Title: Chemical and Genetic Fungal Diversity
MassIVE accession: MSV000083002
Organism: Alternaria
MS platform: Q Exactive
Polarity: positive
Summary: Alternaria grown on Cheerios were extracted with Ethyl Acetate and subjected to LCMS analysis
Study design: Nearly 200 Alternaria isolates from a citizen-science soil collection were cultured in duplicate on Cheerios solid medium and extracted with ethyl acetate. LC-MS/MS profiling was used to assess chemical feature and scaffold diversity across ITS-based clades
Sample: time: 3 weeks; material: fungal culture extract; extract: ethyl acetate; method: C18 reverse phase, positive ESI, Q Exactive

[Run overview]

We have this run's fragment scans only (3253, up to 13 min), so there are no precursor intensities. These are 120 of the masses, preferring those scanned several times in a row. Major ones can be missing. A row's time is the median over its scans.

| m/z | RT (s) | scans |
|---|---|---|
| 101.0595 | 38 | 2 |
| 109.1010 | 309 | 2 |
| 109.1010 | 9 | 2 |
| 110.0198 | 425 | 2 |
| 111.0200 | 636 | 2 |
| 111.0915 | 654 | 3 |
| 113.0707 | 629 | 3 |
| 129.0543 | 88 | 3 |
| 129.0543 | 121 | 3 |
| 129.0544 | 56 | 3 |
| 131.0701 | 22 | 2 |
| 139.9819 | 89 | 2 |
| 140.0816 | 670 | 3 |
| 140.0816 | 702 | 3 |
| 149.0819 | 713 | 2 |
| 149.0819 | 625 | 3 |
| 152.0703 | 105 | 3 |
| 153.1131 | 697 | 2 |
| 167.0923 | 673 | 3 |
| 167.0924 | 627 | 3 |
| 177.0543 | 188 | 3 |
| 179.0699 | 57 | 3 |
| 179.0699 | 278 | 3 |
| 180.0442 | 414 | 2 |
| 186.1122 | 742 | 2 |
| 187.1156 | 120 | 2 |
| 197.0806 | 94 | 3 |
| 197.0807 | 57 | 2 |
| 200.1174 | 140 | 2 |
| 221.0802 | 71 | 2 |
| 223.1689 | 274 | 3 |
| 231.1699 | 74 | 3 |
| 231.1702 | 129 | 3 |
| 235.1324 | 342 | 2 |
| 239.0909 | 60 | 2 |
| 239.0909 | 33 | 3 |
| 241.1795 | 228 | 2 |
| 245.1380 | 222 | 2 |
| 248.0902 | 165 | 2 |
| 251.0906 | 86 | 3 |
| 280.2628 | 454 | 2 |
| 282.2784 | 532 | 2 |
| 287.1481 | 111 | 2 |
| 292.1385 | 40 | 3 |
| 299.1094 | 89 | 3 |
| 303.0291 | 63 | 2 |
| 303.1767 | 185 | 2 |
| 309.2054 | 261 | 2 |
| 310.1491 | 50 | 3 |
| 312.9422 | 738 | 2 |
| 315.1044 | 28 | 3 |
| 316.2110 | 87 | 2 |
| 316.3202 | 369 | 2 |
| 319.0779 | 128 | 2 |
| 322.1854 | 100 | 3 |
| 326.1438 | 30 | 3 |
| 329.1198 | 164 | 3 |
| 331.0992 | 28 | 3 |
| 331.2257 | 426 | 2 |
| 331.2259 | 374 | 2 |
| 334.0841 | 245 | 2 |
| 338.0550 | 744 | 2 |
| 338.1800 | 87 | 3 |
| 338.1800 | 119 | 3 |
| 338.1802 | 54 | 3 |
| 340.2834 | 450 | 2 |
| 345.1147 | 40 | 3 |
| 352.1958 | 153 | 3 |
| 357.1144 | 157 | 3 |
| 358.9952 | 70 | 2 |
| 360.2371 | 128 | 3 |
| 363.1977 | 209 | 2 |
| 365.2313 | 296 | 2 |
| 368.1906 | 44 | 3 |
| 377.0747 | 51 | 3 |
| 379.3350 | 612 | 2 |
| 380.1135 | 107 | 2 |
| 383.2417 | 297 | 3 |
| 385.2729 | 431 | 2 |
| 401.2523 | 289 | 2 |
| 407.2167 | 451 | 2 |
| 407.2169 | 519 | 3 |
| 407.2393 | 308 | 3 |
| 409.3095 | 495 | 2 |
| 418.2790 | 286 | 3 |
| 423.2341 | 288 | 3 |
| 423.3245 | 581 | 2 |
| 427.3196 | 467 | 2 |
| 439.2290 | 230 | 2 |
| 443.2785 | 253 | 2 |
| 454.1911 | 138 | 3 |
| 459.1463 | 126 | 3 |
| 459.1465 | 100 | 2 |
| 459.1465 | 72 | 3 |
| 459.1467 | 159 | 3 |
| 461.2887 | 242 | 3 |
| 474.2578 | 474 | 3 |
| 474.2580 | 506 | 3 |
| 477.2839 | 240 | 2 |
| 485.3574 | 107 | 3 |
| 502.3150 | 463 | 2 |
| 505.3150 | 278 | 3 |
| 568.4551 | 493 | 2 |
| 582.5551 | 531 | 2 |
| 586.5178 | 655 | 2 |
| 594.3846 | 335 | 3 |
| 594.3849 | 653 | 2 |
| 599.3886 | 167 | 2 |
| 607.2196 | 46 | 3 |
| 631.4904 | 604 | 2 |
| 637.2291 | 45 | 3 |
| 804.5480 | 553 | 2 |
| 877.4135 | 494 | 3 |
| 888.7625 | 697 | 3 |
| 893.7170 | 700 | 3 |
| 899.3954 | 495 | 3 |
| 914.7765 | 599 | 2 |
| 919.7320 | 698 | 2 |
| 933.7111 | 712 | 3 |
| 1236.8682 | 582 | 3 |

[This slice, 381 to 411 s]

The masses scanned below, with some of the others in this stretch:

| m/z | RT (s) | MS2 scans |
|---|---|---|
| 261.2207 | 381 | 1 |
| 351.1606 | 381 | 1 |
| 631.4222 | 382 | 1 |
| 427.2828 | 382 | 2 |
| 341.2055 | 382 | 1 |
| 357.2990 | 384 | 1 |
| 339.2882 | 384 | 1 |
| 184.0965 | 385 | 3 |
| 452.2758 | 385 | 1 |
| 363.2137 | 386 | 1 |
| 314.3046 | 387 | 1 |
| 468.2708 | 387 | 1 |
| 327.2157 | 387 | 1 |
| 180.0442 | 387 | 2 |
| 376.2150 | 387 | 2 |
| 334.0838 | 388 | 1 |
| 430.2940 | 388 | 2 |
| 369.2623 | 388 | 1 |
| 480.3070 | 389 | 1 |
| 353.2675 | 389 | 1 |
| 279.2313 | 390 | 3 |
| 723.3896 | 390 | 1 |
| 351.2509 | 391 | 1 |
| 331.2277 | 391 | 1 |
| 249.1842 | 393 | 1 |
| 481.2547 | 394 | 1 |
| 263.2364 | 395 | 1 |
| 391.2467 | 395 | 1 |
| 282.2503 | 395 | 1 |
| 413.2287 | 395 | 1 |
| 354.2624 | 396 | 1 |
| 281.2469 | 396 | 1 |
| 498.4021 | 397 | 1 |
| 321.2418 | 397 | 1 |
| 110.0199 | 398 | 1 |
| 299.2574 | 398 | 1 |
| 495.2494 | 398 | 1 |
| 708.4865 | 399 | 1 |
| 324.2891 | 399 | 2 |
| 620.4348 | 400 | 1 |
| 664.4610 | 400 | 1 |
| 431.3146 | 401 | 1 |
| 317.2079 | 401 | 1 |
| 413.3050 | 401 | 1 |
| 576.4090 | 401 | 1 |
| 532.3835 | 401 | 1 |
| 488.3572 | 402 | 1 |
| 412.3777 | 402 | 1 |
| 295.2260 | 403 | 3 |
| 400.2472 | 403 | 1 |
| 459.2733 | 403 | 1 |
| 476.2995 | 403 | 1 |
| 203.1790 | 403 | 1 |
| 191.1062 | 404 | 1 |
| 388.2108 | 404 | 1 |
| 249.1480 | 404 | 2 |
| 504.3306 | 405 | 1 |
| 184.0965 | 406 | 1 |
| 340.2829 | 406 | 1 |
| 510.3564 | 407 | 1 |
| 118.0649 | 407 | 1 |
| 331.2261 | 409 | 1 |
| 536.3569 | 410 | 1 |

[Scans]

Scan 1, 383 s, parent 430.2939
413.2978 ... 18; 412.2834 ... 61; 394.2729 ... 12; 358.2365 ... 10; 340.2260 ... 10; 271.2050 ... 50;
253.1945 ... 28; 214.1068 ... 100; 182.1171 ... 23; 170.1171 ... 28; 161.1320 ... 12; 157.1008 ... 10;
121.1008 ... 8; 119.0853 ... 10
C26H39NO4, [M+H]+: CCC(C)c1c(O)c(C(=O)C2C3C(C)CC(C)CC3C=CC2C2(C)OC2C)c(O)n1C or an isomer (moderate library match).
Annotated peaks: 119.0853 C9H11+ | 161.1320 C12H17+ | 170.1171 C9H16NO2+ | 182.1171 C10H16NO2+ | 214.1068 C10H16NO4+ | 340.2260 C22H30NO2+ loss of C4H10O2 | 358.2365 C22H32NO3+ loss of C4H8O | 394.2729 C26H36NO2+ loss of 2 H2O | 412.2834 C26H38NO3+ loss of H2O

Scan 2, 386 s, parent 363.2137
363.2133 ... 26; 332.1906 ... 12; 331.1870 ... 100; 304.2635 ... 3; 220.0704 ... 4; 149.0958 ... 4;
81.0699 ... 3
Ion C19H32NaO5+, likely [M+Na]+ of C19H32O5; structure open. Confidence 0.92.
Annotated peaks: 331.1870 C18H28NaO4+ loss of CH4O | 363.2133 C19H32NaO5+ (precursor)

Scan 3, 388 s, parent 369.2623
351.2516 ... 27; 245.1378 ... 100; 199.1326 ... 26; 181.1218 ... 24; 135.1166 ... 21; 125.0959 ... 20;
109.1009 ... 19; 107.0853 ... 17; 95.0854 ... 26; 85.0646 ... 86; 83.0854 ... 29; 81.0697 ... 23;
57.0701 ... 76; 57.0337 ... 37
The ion is C21H37O5+. Confidence 1.00.
Annotated peaks: 57.0337 C3H5O+ | 57.0701 C4H9+ | 81.0697 C6H9+ | 83.0854 C6H11+ | 85.0646 C5H9O+ | 95.0854 C7H11+ | 107.0853 C8H11+ | 109.1009 C8H13+ | 125.0959 C8H13O+ | 135.1166 C10H15+ | 181.1218 C11H17O2+ | 199.1326 C11H19O3+ | 245.1378 C12H21O5+ | 351.2516 C21H35O4+ loss of H2O

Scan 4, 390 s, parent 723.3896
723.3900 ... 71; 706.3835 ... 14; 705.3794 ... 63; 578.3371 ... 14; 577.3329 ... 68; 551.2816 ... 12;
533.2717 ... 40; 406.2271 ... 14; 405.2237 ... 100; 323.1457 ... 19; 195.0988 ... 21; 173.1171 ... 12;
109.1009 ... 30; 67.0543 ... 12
Precursor loses H2O to 705.3794, C6H10O4 to 577.3329. By mass alone: 173.1171 C9H17O3+, 109.1009 C8H13+, 67.0543 C5H7+. No confident formula. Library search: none.

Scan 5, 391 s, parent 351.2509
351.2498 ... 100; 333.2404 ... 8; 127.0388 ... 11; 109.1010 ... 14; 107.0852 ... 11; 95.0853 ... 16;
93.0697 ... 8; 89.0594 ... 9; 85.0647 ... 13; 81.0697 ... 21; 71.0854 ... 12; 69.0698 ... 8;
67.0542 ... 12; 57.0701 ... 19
Formula C21H34O4, ion [M+H]+. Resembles 10-Gingerol (CCCCCCCCCC(O)CC(=O)CCc1ccc(O)c(OC)c1) but not peak for peak; possibly an isomer. The spectrum does not place double bonds or branches. (Benzenoids / Phenols).
Annotated peaks: 57.0701 C4H9+ | 67.0542 C5H7+ | 69.0698 C5H9+ | 71.0854 C5H11+ | 81.0697 C6H9+ | 93.0697 C7H9+ | 95.0853 C7H11+ | 107.0852 C8H11+ | 109.1010 C8H13+ | 351.2498 C21H35O4+ (precursor)

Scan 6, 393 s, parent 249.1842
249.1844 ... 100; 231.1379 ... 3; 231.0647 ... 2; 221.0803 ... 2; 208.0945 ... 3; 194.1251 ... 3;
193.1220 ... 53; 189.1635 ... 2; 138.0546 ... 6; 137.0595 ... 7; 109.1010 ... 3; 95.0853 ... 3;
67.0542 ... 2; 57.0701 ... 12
Ion C16H25O2+, likely [M+H]+ of C16H24O2; structure open. Confidence 0.95.
Annotated peaks: 57.0701 C4H9+ | 67.0542 C5H7+ | 95.0853 C7H11+ | 109.1010 C8H13+ | 137.0595 C8H9O2+ | 189.1635 C14H21+ loss of C2H4O2 | 193.1220 C12H17O2+ loss of C4H8 | 249.1844 C16H25O2+ (precursor)
Ranked candidates for C16H24O2 [M+H]+: 3',5'-Bis(tert-butyl)-4'-hydroxyacetophenone, CC(=O)c1cc(C(C)(C)C)c(O)c(C(C)(C)C)c1 (0.31) | other (0.69)

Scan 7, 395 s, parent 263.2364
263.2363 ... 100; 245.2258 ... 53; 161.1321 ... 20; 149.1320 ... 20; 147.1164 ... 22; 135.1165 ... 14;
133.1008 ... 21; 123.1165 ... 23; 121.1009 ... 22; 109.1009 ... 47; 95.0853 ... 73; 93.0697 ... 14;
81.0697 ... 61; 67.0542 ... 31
The ion is C18H31O+. Confidence 1.00. Class: Fatty Acyls.
Annotated peaks: 67.0542 C5H7+ | 81.0697 C6H9+ | 93.0697 C7H9+ | 95.0853 C7H11+ | 109.1009 C8H13+ | 123.1165 C9H15+ | 133.1008 C10H13+ | 135.1165 C10H15+ | 147.1164 C11H15+ | 149.1320 C11H17+ | 161.1321 C12H17+ | 245.2258 C18H29+ loss of H2O | 263.2363 C18H31O+ (precursor)

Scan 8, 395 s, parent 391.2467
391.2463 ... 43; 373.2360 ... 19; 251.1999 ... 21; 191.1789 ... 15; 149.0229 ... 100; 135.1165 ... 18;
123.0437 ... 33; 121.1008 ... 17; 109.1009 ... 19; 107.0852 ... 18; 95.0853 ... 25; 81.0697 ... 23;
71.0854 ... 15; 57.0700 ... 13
The ion is C23H35O5+. Confidence 1.00. Class: Prenol lipids.
Annotated peaks: 57.0700 C4H9+ | 71.0854 C5H11+ | 81.0697 C6H9+ | 95.0853 C7H11+ | 107.0852 C8H11+ | 109.1009 C8H13+ | 123.0437 C7H7O2+ | 135.1165 C10H15+ | 149.0229 C8H5O3+ | 191.1789 C14H23+ | 251.1999 C16H27O2+ | 373.2360 C23H33O4+ loss of H2O | 391.2463 C23H35O5+ (precursor)

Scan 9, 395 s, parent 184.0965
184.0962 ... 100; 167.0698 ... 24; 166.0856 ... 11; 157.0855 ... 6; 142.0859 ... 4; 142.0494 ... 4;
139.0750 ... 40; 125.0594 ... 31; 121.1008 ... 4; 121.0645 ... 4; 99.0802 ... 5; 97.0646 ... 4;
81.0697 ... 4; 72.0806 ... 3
Ion C9H14NO3+, likely [M+H]+ of C9H13NO3; structure open. Confidence 0.91.
Annotated peaks: 72.0806 C4H10N+ | 81.0697 C6H9+ | 97.0646 C6H9O+ loss of C3H5NO2 | 99.0802 C6H11O+ loss of C3H3NO2 | 121.0645 C8H9O+ loss of CH5NO2 | 125.0594 C7H9O2+ loss of C2H5NO | 139.0750 C8H11O2+ loss of CH3NO | 142.0494 C6H8NO3+ loss of C3H6 | 142.0859 C7H12NO2+ loss of C2H2O | 157.0855 C8H13O3+ loss of HCN | 166.0856 C9H12NO2+ loss of H2O | 167.0698 C9H11O3+ loss of NH3 | 184.0962 C9H14NO3+ (precursor)
Ranked candidates for C9H13NO3 [M+H]+: 3-Aipta, CC(=O)C1=C(O)C(C(C)C)NC1=O (0.15) | other (0.85)

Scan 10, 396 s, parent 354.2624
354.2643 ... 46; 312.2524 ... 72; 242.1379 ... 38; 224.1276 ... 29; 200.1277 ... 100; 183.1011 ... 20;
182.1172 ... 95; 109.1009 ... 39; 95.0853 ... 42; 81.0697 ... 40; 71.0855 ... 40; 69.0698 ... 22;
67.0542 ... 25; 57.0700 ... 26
The ion is C20H36NO4+. Confidence 1.00.
Annotated peaks: 57.0700 C4H9+ | 67.0542 C5H7+ | 69.0698 C5H9+ | 71.0855 C5H11+ | 81.0697 C6H9+ | 95.0853 C7H11+ | 109.1009 C8H13+ | 182.1172 C10H16NO2+ | 183.1011 C10H15O3+ | 200.1277 C10H18NO3+ | 224.1276 C12H18NO3+ | 242.1379 C12H20NO4+ | 312.2524 C18H34NO3+ loss of C2H2O | 354.2643 C20H36NO4+ (precursor)

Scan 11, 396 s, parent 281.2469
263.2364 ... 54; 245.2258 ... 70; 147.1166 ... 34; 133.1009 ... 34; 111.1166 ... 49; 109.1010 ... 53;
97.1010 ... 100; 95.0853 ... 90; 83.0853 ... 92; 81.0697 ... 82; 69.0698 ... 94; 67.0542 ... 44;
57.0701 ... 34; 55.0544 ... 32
The ion is C18H33O2+. Confidence 1.00. Class: Fatty Acyls.
Annotated peaks: 55.0544 C4H7+ | 57.0701 C4H9+ | 67.0542 C5H7+ | 69.0698 C5H9+ | 81.0697 C6H9+ | 83.0853 C6H11+ | 95.0853 C7H11+ | 97.1010 C7H13+ | 109.1010 C8H13+ | 111.1166 C8H15+ | 133.1009 C10H13+ | 147.1166 C11H15+ | 245.2258 C18H29+ loss of 2 H2O | 263.2364 C18H31O+ loss of H2O

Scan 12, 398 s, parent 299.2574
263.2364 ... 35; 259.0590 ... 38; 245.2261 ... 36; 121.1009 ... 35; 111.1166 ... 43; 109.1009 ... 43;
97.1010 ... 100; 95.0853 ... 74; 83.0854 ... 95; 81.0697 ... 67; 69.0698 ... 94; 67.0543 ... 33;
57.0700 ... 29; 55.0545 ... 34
The ion is C18H35O3+. Confidence 1.00.
Annotated peaks: 55.0545 C4H7+ | 57.0700 C4H9+ | 67.0543 C5H7+ | 69.0698 C5H9+ | 81.0697 C6H9+ | 83.0854 C6H11+ | 95.0853 C7H11+ | 97.1010 C7H13+ | 109.1009 C8H13+ | 111.1166 C8H15+ | 245.2261 C18H29+ loss of 3 H2O | 263.2364 C18H31O+ loss of 2 H2O

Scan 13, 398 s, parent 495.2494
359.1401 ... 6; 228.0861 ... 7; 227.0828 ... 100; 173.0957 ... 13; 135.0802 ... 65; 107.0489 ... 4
Ion C27H40ClO6+, likely [M+H]+ of C27H39ClO6; structure open. Confidence 0.97. Class: Benzene and substituted derivatives.
Annotated peaks: 135.0802 C9H11O+ | 173.0957 C12H13O+ | 227.0828 C12H16ClO2+
Ranked candidates for C27H39ClO6 [M+H]+: CCCCOCCOCC(O)COc1ccc(C(C)(C)c2ccc(OCC(O)CCl)cc2)cc1 (in silico) (0.22) | other (0.78)

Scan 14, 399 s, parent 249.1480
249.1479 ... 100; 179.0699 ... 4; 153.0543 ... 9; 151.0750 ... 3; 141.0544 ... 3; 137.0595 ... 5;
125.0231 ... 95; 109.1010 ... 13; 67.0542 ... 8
The ion is C15H21O3+. Confidence 1.00.
Annotated peaks: 67.0542 C5H7+ | 109.1010 C8H13+ | 125.0231 C6H5O3+ | 137.0595 C8H9O2+ | 153.0543 C8H9O3+ loss of C7H12 | 179.0699 C10H11O3+ loss of C5H10 | 249.1479 C15H21O3+ (precursor)

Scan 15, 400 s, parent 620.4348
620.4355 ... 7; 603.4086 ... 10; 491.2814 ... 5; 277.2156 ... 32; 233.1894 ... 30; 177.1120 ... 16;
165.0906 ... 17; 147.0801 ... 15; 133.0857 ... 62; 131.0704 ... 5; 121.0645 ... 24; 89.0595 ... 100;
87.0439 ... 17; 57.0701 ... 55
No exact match. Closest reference: Nonoxynol-9, CCCCCCCCCc1ccc(OCCOCCOCCOCCOCCOCCOCCOCCOCCO)cc1 ([M+NH4]+ 634.4525), shifted by -14.0157 (-CH2). 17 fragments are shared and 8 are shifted. That gives C32H58O10 ([M+NH4]+). Probably one CH2 fewer (demethylated form or lower homolog); the site is not known. The link is tentative.
Annotated peaks: 57.0701 C4H9+ | 87.0439 C4H7O2+ | 89.0595 C4H9O2+ | 121.0645 C8H9O+ | 131.0704 C6H11O3+ | 133.0857 C6H13O3+ | 147.0801 C10H11O+ | 165.0906 C10H13O2+ | 177.1120 C8H17O4+ | 233.1894 C16H25O+ | 277.2156 C18H29O2+ | 603.4086 C32H59O10+ loss of NH3 | 620.4355 C32H62NO10+ (precursor)

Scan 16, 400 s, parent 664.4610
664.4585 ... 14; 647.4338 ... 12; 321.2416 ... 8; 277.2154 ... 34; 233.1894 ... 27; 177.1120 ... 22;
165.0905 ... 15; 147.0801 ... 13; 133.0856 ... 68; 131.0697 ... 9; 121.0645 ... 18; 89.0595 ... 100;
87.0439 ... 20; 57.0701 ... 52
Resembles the [M+NH4]+ spectrum of Nonoxynol-9 (CCCCCCCCCc1ccc(OCCOCCOCCOCCOCCOCCOCCOCCOCCO)cc1, m/z 634.4525); the precursor differs by +CH2O. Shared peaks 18, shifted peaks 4. Ion C34H66NO11+, neutral C34H62O11. Treat the relationship as a lead only.
Annotated peaks: 57.0701 C4H9+ | 87.0439 C4H7O2+ | 89.0595 C4H9O2+ | 121.0645 C8H9O+ | 131.0697 C6H11O3+ | 133.0856 C6H13O3+ | 147.0801 C10H11O+ | 165.0905 C10H13O2+ | 177.1120 C8H17O4+ | 277.2154 C18H29O2+ | 321.2416 C20H33O3+ | 647.4338 C34H63O11+ loss of NH3 | 664.4585 C34H66NO11+ (precursor)

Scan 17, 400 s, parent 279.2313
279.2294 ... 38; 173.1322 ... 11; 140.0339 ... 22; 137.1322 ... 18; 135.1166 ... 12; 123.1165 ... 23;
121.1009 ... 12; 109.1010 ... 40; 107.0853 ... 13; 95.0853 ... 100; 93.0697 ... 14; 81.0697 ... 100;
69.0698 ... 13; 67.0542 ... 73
The ion is C18H31O2+. Confidence 1.00. Class: Fatty Acyls.
Annotated peaks: 67.0542 C5H7+ | 69.0698 C5H9+ | 81.0697 C6H9+ | 93.0697 C7H9+ | 95.0853 C7H11+ | 107.0853 C8H11+ | 109.1010 C8H13+ | 123.1165 C9H15+ | 135.1166 C10H15+ | 137.1322 C10H17+ | 279.2294 C18H31O2+ (precursor)

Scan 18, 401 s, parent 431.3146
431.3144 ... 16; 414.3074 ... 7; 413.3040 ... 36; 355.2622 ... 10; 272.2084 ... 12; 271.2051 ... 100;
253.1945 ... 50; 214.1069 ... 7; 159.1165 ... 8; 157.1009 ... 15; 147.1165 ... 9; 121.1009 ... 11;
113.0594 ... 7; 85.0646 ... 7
Level 3: related to the [M+H]+ ion of diosgenin, CC1CCC2(OC1)OC1CC3C4CC=C5CC(O)CCC5(C)C4CCC3(C)C1C2C, with +O (+15.9949 Da). 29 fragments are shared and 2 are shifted. So [M+H]+ of C27H42O4. The scaffold is a hypothesis.
Annotated peaks: 147.1165 C11H15+ | 157.1009 C12H13+ | 159.1165 C12H15+ | 253.1945 C19H25+ | 271.2051 C19H27O+ | 431.3144 C27H43O4+ (precursor)

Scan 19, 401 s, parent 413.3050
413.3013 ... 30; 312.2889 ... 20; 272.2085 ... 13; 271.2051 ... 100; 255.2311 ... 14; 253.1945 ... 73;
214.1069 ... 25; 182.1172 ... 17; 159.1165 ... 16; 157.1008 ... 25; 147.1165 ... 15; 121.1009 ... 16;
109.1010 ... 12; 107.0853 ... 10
Elutes with scan 18, and together they fit one molecule, C27H42O4, as [M+H]+ there and [M+H-H2O]+ here. So this ion is probably C27H41O3+.
Annotated peaks: 107.0853 C8H11+ | 109.1010 C8H13+ | 147.1165 C11H15+ | 157.1008 C12H13+ | 159.1165 C12H15+ | 253.1945 C19H25+ | 255.2311 C16H31O2+ | 271.2051 C19H27O+ | 413.3013 C27H41O3+ (precursor)

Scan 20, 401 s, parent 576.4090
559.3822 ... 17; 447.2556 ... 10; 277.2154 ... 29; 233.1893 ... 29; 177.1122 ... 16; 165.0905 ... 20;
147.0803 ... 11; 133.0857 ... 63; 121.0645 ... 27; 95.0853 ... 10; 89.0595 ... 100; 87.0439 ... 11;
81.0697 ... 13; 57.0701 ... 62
The ion is C30H58NO9+. Confidence 1.00.
Annotated peaks: 57.0701 C4H9+ | 81.0697 C6H9+ | 87.0439 C4H7O2+ | 89.0595 C4H9O2+ | 95.0853 C7H11+ | 121.0645 C8H9O+ | 133.0857 C6H13O3+ | 147.0803 C10H11O+ | 165.0905 C10H13O2+ | 177.1122 C8H17O4+ | 233.1893 C16H25O+ | 277.2154 C18H29O2+ | 559.3822 C30H55O9+ loss of NH3

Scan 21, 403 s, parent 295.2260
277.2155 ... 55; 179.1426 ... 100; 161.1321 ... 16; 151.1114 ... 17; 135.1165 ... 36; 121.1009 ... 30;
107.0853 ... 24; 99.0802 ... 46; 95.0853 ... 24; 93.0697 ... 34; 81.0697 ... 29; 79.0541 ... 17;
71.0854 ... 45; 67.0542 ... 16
Ion C18H31O3+, likely [M+H]+ of C18H30O3; structure open. Confidence 0.91.
Annotated peaks: 67.0542 C5H7+ | 71.0854 C5H11+ | 79.0541 C6H7+ | 81.0697 C6H9+ | 93.0697 C7H9+ | 95.0853 C7H11+ | 99.0802 C6H11O+ | 107.0853 C8H11+ | 135.1165 C10H15+ | 151.1114 C10H15O+ | 161.1321 C12H17+ | 179.1426 C12H19O+ | 277.2155 C18H29O2+ loss of H2O

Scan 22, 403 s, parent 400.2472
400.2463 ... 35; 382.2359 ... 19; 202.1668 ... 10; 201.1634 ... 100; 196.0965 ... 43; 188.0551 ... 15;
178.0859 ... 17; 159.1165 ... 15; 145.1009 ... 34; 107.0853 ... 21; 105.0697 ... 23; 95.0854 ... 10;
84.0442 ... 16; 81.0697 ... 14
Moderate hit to Altersetin, C1(C=CC=CC)C=CC2CC(C)CCC2C1(C)C(O)=C1C(=O)C(C(C)O)N=C1O; C24H33NO4 as [M+H]+. The formula is firmer than the structure. The spectrum does not separate it from CC=CC=CC1C=CC2CC(C)CCC2C1(C)C(=O)c1c(O)[nH]c(C(C)O)c1O. Class: Organoheterocyclic compounds > Pyrrolines.
Annotated peaks: 81.0697 C6H9+ | 84.0442 C4H6NO+ | 95.0854 C7H11+ | 105.0697 C8H9+ | 107.0853 C8H11+ | 145.1009 C11H13+ | 159.1165 C12H15+ | 178.0859 C10H12NO2+ | 196.0965 C10H14NO3+ | 201.1634 C15H21+ | 382.2359 C24H32NO3+ loss of H2O | 400.2463 C24H34NO4+ (precursor)

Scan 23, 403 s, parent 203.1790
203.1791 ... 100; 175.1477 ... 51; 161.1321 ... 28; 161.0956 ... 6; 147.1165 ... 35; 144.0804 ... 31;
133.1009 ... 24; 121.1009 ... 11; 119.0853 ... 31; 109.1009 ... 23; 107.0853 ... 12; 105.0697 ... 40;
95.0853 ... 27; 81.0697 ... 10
The ion is C15H23+. Confidence 1.00.
Annotated peaks: 81.0697 C6H9+ | 95.0853 C7H11+ | 105.0697 C8H9+ loss of C7H14 | 107.0853 C8H11+ loss of C7H12 | 109.1009 C8H13+ loss of C7H10 | 119.0853 C9H11+ loss of C6H12 | 133.1009 C10H13+ loss of C5H10 | 147.1165 C11H15+ loss of C4H8 | 161.1321 C12H17+ loss of C3H6 | 175.1477 C13H19+ loss of C2H4 | 203.1791 C15H23+ (precursor)

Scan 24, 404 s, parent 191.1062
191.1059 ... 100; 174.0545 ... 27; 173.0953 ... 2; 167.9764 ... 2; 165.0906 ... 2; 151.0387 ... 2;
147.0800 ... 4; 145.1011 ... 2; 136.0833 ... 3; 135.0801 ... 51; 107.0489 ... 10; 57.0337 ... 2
The ion is C12H15O2+. Confidence 1.00.
Annotated peaks: 57.0337 C3H5O+ | 107.0489 C7H7O+ loss of C5H8O | 135.0801 C9H11O+ loss of C3H4O | 147.0800 C10H11O+ loss of C2H4O | 173.0953 C12H13O+ loss of H2O | 191.1059 C12H15O2+ (precursor)

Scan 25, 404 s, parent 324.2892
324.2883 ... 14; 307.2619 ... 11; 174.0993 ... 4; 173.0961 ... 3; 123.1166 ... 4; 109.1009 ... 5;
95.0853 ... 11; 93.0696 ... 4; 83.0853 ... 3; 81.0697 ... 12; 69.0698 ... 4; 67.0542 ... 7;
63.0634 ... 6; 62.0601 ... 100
[M+H]+ of NAE 18:2, C20H37NO2. Confidence 0.94.
Annotated peaks: 62.0601 C2H8NO+ | 67.0542 C5H7+ | 69.0698 C5H9+ | 81.0697 C6H9+ | 93.0696 C7H9+ | 95.0853 C7H11+ | 109.1009 C8H13+ | 307.2619 C20H35O2+ loss of NH3 | 324.2883 C20H38NO2+ (precursor)

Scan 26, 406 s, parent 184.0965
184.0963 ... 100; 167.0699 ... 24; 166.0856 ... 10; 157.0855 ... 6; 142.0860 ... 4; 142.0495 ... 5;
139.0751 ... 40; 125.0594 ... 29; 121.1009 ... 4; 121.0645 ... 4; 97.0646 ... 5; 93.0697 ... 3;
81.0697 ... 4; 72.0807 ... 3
Ion C9H14NO3+, likely [M+H]+ of C9H13NO3; structure open. Confidence 0.92.
Annotated peaks: 72.0807 C4H10N+ | 81.0697 C6H9+ | 93.0697 C7H9+ loss of C2H5NO3 | 97.0646 C6H9O+ loss of C3H5NO2 | 121.0645 C8H9O+ loss of CH5NO2 | 125.0594 C7H9O2+ loss of C2H5NO | 139.0751 C8H11O2+ loss of CH3NO | 142.0495 C6H8NO3+ loss of C3H6 | 142.0860 C7H12NO2+ loss of C2H2O | 157.0855 C8H13O3+ loss of HCN | 166.0856 C9H12NO2+ loss of H2O | 167.0699 C9H11O3+ loss of NH3 | 184.0963 C9H14NO3+ (precursor)
Ranked candidates for C9H13NO3 [M+H]+: 3-Aipta, CC(=O)C1=C(O)C(C(C)C)NC1=O (0.15) | other (0.85)

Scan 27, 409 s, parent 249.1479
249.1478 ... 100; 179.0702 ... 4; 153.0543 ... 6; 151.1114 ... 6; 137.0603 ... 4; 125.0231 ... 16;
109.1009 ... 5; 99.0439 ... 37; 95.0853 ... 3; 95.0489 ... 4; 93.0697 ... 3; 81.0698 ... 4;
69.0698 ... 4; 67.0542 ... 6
The ion is C15H21O3+. Confidence 1.00.
Annotated peaks: 67.0542 C5H7+ | 69.0698 C5H9+ | 81.0698 C6H9+ | 93.0697 C7H9+ | 95.0489 C6H7O+ | 95.0853 C7H11+ | 99.0439 C5H7O2+ | 109.1009 C8H13+ | 125.0231 C6H5O3+ | 137.0603 C8H9O2+ | 151.1114 C10H15O+ loss of C5H6O2 | 153.0543 C8H9O3+ loss of C7H12 | 179.0702 C10H11O3+ loss of C5H10 | 249.1478 C15H21O3+ (precursor)

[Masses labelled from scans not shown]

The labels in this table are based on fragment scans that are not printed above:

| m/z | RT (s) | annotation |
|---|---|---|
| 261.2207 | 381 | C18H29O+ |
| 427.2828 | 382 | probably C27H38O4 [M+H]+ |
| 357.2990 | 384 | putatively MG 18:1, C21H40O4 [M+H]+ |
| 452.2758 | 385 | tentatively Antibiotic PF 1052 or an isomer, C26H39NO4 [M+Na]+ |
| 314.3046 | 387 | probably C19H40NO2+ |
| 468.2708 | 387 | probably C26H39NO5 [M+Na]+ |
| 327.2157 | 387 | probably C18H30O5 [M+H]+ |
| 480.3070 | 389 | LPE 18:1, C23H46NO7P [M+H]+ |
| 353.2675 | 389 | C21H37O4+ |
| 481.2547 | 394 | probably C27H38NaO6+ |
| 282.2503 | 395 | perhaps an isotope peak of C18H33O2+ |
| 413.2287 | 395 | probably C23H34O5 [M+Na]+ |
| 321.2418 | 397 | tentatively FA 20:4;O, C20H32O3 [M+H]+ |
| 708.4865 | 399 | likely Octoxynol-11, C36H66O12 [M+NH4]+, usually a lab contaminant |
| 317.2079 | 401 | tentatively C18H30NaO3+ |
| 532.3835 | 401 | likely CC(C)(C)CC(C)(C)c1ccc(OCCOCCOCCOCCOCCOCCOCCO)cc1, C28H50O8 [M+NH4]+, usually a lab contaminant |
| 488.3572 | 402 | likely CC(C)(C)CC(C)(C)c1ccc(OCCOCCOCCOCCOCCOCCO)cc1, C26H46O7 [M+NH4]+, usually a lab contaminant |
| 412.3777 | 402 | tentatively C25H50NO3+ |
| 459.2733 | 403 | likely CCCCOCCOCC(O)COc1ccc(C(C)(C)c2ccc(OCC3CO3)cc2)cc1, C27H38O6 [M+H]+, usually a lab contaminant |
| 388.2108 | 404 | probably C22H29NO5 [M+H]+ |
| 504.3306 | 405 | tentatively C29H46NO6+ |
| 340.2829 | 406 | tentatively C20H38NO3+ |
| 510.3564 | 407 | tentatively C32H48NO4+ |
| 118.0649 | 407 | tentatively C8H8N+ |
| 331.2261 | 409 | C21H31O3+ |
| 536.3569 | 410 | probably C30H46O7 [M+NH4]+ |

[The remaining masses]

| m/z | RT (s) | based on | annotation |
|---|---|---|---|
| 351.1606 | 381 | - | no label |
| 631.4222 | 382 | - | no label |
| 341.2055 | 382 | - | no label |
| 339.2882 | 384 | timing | probably [M+H-H2O]+ of the molecule that gives 357.2990 (putatively MG 18:1) |
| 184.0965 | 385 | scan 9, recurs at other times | probably C9H13NO3 [M+H]+ (perhaps background, or a peak's tail) |
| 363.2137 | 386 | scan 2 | probably C19H32O5 [M+Na]+ |
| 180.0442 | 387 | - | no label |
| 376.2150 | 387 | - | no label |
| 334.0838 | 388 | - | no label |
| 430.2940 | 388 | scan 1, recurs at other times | tentatively CCC(C)c1c(O)c(C(=O)C2C3C(C)CC(C)CC3C=CC2C2(C)OC2C)c(O)n1C or an isomer, C26H39NO4 [M+H]+ (perhaps background, or a peak's tail) |
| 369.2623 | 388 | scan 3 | C21H37O5+ |
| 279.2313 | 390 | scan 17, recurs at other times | C18H31O2+ (perhaps background, or a peak's tail) |
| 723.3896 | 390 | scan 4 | no label |
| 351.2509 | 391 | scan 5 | tentatively 10-Gingerol or an isomer, C21H34O4 [M+H]+ |
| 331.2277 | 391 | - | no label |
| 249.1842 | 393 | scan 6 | probably C16H24O2 [M+H]+ |
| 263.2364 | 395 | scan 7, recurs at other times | C18H31O+ (perhaps background, or a peak's tail) |
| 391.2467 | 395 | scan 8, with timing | probably [M+H]+ of the molecule that gives 413.2287 (C23H34O5) |
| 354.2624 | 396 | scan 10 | C20H36NO4+ |
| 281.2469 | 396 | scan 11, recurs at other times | C18H33O2+ (perhaps background, or a peak's tail) |
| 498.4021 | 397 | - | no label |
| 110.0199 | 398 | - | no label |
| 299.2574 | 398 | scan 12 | C18H35O3+ |
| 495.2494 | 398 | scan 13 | probably C27H39ClO6 [M+H]+ |
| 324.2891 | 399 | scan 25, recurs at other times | NAE 18:2, C20H37NO2 [M+H]+ (perhaps background, or a peak's tail) |
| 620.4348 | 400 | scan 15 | probably C32H58O10 [M+NH4]+, in a PEG-type series, so probably a contaminant |
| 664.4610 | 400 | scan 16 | probably C34H62O11 [M+NH4]+, in a PEG-type series, so probably a contaminant |
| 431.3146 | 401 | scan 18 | probably C27H42O4 [M+H]+ |
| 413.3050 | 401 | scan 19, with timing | probably [M+H-H2O]+ of the molecule that gives 431.3146 (C27H42O4) |
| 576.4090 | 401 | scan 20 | C30H58NO9+, in a PEG-type series, so probably a contaminant |
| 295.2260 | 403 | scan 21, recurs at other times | probably C18H30O3 [M+H]+ (perhaps background, or a peak's tail) |
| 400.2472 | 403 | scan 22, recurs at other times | tentatively Altersetin or an isomer, C24H33NO4 [M+H]+ (perhaps background, or a peak's tail) |
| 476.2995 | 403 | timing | probably [M+NH4]+ of the molecule that gives 459.2733 (C27H38O6), usually a lab contaminant |
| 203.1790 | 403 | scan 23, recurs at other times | C15H23+ (perhaps background, or a peak's tail) |
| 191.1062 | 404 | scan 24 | C12H15O2+ |
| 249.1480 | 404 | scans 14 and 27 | C15H21O3+ |
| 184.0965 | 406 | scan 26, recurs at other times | probably C9H13NO3 [M+H]+ (perhaps background, or a peak's tail) |

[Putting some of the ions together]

- At 384 s, 2 masses probably come from one molecule, putatively MG 18:1 (C21H40O4): 357.2990 [M+H]+ and 339.2882 [M+H-H2O]+.
- At 395 s, 2 masses probably come from one molecule, C23H34O5: 413.2287 [M+Na]+ and 391.2467 [M+H]+.
- At 401 s, 2 masses probably come from one molecule, C27H42O4: 431.3146 [M+H]+ and 413.3050 [M+H-H2O]+.
- At 403 s, 2 masses probably come from one molecule, likely CCCCOCCOCC(O)COc1ccc(C(C)(C)c2ccc(OCC3CO3)cc2)cc1 (C27H38O6), usually a lab contaminant: 459.2733 [M+H]+ and 476.2995 [M+NH4]+.